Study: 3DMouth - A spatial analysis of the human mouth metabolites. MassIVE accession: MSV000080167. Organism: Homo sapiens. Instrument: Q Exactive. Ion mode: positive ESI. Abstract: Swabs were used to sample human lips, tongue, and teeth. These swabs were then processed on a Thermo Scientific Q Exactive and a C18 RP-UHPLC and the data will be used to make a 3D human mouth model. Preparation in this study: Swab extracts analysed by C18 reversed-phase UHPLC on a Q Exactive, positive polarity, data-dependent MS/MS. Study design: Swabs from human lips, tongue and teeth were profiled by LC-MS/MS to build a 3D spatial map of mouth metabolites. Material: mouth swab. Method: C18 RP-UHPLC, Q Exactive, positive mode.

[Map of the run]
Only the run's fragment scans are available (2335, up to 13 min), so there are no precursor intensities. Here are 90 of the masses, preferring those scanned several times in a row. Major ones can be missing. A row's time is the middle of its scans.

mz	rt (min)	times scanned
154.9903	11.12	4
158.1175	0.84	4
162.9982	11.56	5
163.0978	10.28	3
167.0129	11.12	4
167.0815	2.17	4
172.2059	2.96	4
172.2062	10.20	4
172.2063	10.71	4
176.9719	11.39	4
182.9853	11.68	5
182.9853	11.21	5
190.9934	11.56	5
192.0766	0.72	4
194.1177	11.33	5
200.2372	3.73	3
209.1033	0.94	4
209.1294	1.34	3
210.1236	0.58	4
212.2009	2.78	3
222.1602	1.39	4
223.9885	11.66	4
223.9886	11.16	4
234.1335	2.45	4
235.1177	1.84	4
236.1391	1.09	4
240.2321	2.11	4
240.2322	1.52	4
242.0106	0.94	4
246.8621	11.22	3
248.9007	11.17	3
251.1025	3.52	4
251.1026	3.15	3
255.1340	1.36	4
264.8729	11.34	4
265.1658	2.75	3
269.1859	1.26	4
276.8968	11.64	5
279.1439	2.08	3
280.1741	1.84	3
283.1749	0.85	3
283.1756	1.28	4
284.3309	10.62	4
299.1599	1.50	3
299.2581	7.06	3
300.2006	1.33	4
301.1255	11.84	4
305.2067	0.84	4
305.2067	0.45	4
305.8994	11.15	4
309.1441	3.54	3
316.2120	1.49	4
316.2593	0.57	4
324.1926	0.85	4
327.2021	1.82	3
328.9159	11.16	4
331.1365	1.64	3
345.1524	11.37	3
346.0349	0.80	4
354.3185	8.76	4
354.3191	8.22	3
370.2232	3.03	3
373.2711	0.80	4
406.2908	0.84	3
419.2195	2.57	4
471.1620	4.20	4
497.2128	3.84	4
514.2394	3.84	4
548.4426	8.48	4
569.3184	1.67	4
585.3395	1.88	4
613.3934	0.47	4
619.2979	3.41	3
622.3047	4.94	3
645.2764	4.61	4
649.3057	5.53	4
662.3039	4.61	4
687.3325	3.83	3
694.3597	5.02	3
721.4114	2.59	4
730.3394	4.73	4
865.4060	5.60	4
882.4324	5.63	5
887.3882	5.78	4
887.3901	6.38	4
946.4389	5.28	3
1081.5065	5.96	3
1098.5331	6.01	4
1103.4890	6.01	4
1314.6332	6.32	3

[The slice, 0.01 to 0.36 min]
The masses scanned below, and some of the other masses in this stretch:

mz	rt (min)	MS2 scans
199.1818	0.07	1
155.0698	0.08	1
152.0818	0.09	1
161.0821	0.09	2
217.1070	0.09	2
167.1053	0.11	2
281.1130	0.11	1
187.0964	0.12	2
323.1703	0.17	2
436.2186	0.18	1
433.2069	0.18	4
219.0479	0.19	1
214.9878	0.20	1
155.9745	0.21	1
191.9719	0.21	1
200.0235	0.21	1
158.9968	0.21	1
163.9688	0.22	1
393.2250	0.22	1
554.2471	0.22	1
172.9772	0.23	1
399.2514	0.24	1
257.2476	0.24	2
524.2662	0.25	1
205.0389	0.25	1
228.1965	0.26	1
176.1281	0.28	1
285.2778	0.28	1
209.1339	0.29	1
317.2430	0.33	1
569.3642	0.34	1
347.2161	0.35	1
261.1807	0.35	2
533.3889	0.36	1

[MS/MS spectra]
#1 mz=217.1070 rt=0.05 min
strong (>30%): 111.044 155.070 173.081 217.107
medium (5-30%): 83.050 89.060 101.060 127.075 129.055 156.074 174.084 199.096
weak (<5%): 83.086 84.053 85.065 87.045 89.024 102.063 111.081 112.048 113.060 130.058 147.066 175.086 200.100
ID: Ion formula C10H17O5+; adduct and structure open.
Peak formulas, by exact mass: 83.050: C5H7O+; 89.060: C4H9O2+; 101.060: C5H9O2+; 111.044: C6H7O2+; 127.075: C7H11O2+ loss of C3H6O3; 129.055: C6H9O3+ loss of C4H8O2; 199.096: C10H15O4+ loss of H2O; 217.107: C10H17O5+ (precursor)

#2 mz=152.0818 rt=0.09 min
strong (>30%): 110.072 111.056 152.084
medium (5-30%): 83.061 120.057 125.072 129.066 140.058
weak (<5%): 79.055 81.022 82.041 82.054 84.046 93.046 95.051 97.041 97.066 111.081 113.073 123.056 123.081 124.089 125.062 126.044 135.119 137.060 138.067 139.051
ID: Ion formula C7H10N3O+; adduct and structure open.
Peak formulas, by exact mass: 83.061: C4H7N2+ loss of C3H3NO; 97.041: C4H5N2O+ loss of C3H5N; 110.072: C5H8N3+ loss of C2H2O; 111.056: C5H7N2O+ loss of C2H3N; 120.057: C6H6N3+ loss of CH4O; 123.056: C6H7N2O+ loss of CH3N; 125.072: C6H9N2O+ loss of HCN; 152.084: C7H10N3O+ (precursor)

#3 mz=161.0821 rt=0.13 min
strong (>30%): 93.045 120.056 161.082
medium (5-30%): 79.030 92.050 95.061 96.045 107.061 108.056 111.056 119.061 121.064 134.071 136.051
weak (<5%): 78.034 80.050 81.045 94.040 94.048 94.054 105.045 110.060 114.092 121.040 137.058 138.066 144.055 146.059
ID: Ion formula C8H9N4+; adduct and structure open.
Peak formulas, by exact mass: 79.030: C4H3N2+ loss of C4H6N2; 81.045: C4H5N2+ loss of C4H4N2; 92.050: C6H6N+ loss of C2H3N3; 93.045: C5H5N2+ loss of C3H4N2; 94.040: C4H4N3+ loss of C4H5N; 95.061: C5H7N2+ loss of C3H2N2; 107.061: C6H7N2+ loss of C2H2N2; 108.056: C5H6N3+ loss of C3H3N; 119.061: C7H7N2+ loss of CH2N2; 120.056: C6H6N3+ loss of C2H3N; 134.071: C7H8N3+ loss of HCN; 161.082: C8H9N4+ (precursor)

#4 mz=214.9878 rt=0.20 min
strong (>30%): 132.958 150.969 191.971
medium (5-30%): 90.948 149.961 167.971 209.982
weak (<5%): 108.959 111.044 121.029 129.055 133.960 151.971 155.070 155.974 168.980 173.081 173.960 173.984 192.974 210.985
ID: Reads as inorganic or metal-containing ion.

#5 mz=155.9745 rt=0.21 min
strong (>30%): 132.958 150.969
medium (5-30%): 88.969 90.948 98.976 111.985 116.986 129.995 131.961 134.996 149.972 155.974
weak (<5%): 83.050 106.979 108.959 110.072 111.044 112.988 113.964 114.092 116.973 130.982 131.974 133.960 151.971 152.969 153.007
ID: Reads as inorganic or metal-containing ion.

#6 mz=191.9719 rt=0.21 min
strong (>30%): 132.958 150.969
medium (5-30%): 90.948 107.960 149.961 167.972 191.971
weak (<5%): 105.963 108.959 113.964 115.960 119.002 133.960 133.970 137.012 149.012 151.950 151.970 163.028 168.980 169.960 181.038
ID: Reads as inorganic or metal-containing ion.

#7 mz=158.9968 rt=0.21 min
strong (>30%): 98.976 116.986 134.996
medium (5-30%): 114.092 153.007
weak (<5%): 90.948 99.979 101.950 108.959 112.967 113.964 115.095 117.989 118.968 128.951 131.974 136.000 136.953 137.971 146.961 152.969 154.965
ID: Reads as metal adduct ion.

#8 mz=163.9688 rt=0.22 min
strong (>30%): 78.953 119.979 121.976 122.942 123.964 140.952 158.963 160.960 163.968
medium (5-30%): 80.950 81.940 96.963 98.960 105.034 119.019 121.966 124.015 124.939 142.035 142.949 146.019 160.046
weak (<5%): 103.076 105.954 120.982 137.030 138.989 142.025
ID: Reads as inorganic or metal-containing ion.

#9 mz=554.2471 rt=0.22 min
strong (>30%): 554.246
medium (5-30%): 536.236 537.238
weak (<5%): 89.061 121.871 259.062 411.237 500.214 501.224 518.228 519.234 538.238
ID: Candidate ion formulas, none certain: C23H40NO14+ 0.63. Top candidate: [M+H]+ of C23H39NO14. Assuming C23H40NO14+: fragments: 536.236 C23H38NO13+, 518.228 C23H36NO12+, 500.214 C23H34NO11+, 411.237 C22H35O7+, 89.061 C4H9O2+. Mass differences fit H2O to 536.236, 2 H2O to 518.228, 3 H2O to 500.214.

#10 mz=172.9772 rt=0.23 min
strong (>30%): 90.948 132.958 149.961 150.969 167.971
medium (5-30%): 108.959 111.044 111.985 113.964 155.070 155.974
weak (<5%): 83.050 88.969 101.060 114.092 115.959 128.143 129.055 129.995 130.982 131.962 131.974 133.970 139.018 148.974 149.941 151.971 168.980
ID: Reads as inorganic or metal-containing ion.

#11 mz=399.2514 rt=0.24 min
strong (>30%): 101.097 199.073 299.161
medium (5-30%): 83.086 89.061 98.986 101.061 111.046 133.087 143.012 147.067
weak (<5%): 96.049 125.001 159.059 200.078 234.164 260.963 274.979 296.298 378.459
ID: Level 3: C18H39O7P | [M+H]+ | Tri(butoxyethyl)phosphate or isomer | CCCCOCCOP(=O)(OCCOCCCC)OCCOCCCC.
Peak formulas, by exact mass: 83.086: C6H11+; 98.986: H4O4P+; 101.097: C6H13O+; 125.001: C2H6O4P+; 199.073: C6H16O5P+; 299.161: C12H28O6P+

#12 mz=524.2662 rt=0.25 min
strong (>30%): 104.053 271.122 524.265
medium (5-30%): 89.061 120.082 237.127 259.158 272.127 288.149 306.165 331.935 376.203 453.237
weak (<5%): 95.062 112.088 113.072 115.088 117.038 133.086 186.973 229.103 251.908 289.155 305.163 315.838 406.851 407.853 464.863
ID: Tentatively Met-Arg-Phe-Ala acetate salt, CSCCC(N)C(=O)NC(CCCN=C(N)N)C(=O)NC(Cc1ccccc1)C(=O)NC(C)C(=O)O or a related isomer (C23H37N7O5S, [M+H]+).
Candidates for C23H37N7O5S [M+H]+, with the chance of each: Met-Arg-Phe-Ala acetate salt, CSCCC(N)C(=O)NC(CCCN=C(N)N)C(=O)NC(Cc1ccccc1)C(=O)NC(C)C(=O)O (0.24); other (0.76)
Peak formulas, by exact mass: 95.062: C5H7N2+; 104.053: C4H10NS+; 113.072: C5H9N2O+; 115.088: C5H11N2O+; 117.038: C5H9OS+; 120.082: C8H10N+; 289.155: C16H21N2O3+; 306.165: C16H24N3OS+; 524.265: C23H38N7O5S+ (precursor)

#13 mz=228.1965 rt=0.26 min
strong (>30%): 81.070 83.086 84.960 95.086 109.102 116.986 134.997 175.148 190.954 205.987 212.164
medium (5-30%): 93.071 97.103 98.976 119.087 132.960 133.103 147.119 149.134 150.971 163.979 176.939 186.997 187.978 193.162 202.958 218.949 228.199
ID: Tentatively 1-(heptan-2-ylamino)cyclopentane-1-carboxylic acid, CCCCCC(C)NC1(C(=O)O)CCCC1 or a related isomer (C13H25NO2, [M+H]+).
Candidates for C13H25NO2 [M+H]+, with the chance of each: 1-(heptan-2-ylamino)cyclopentane-1-carboxylic acid, CCCCCC(C)NC1(C(=O)O)CCCC1 (0.43); other (0.57)
Peak formulas, by exact mass: 81.070: C6H9+; 83.086: C6H11+; 93.071: C7H9+; 95.086: C7H11+; 97.103: C7H13+; 109.102: C8H13+; 119.087: C9H11+; 133.103: C10H13+; 147.119: C11H15+; 149.134: C11H17+; 175.148: C13H19+ loss of 2 H2O + NH3; 212.164: C12H22NO2+ loss of CH4; 228.199: C13H26NO2+ (precursor)

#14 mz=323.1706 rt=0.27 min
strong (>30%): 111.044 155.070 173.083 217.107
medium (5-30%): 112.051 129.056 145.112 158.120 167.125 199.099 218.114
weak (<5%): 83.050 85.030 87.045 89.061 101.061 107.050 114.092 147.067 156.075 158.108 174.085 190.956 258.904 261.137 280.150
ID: Ion formula C14H27O8+; adduct and structure open.
Peak formulas, by exact mass: 85.030: C4H5O2+; 87.045: C4H7O2+; 101.061: C5H9O2+; 111.044: C6H7O2+; 129.056: C6H9O3+; 217.107: C10H17O5+

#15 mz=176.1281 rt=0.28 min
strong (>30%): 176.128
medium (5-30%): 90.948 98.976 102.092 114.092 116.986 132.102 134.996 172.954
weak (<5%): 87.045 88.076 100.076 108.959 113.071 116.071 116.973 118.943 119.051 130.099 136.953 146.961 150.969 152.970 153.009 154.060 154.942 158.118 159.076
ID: C8H18NO3+; most likely C8H17NO3 as [M+H]+. No structure assigned.

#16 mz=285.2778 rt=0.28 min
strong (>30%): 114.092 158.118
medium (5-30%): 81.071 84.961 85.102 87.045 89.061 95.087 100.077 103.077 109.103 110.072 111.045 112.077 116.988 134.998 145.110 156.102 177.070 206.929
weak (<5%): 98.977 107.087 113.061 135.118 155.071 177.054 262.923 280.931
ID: Tentative composition C18H37O2+. Much of the strong signal is not assigned to this ion.

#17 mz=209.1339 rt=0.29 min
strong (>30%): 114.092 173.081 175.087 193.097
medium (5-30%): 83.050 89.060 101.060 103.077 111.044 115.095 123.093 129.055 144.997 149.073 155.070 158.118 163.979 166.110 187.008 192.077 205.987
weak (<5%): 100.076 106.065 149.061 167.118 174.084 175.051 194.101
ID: By mass alone: 103.077 C5H11O2+, 89.060 C4H9O2+.

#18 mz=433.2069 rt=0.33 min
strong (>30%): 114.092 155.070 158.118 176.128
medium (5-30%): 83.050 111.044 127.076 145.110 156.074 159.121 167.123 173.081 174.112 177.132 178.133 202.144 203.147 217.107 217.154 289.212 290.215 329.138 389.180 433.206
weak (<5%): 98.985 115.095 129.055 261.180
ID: Tentative composition C20H33O10+. This scan alone may not settle the call. Much of the strong signal is not assigned to this ion.

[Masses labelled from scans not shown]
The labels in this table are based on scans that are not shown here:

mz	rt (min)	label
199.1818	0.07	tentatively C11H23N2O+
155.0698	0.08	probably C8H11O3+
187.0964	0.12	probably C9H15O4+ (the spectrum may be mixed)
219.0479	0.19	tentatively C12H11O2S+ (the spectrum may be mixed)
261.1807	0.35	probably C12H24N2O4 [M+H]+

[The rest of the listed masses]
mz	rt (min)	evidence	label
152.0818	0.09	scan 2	C7H10N3O+
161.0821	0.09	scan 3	C8H9N4+
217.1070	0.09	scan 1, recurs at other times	C10H17O5+ (perhaps background, or a peak's tail)
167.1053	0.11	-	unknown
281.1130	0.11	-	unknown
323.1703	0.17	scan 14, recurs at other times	C14H27O8+ (perhaps background, or a peak's tail)
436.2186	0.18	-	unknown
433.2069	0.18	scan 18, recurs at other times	tentatively C20H33O10+ (the spectrum may be mixed) (perhaps background, or a peak's tail)
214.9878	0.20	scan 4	probably an inorganic or metal-containing ion
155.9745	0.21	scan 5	probably an inorganic or metal-containing ion
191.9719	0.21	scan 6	probably an inorganic or metal-containing ion
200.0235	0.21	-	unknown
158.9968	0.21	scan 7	probably a metal adduct ion
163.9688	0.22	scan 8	probably an inorganic or metal-containing ion
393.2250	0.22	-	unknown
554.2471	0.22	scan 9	unknown
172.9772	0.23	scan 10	probably an inorganic or metal-containing ion
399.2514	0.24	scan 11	tentatively Tri(butoxyethyl)phosphate or an isomer, C18H39O7P [M+H]+, usually a lab contaminant
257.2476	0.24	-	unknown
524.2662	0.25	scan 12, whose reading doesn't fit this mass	unknown
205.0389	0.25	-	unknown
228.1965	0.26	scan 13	tentatively 1-(heptan-2-ylamino)cyclopentane-1-carboxylic acid or an isomer, C13H25NO2 [M+H]+
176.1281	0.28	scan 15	probably C8H17NO3 [M+H]+
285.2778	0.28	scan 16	tentatively C18H37O2+ (the spectrum may be mixed)
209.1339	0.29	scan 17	unknown
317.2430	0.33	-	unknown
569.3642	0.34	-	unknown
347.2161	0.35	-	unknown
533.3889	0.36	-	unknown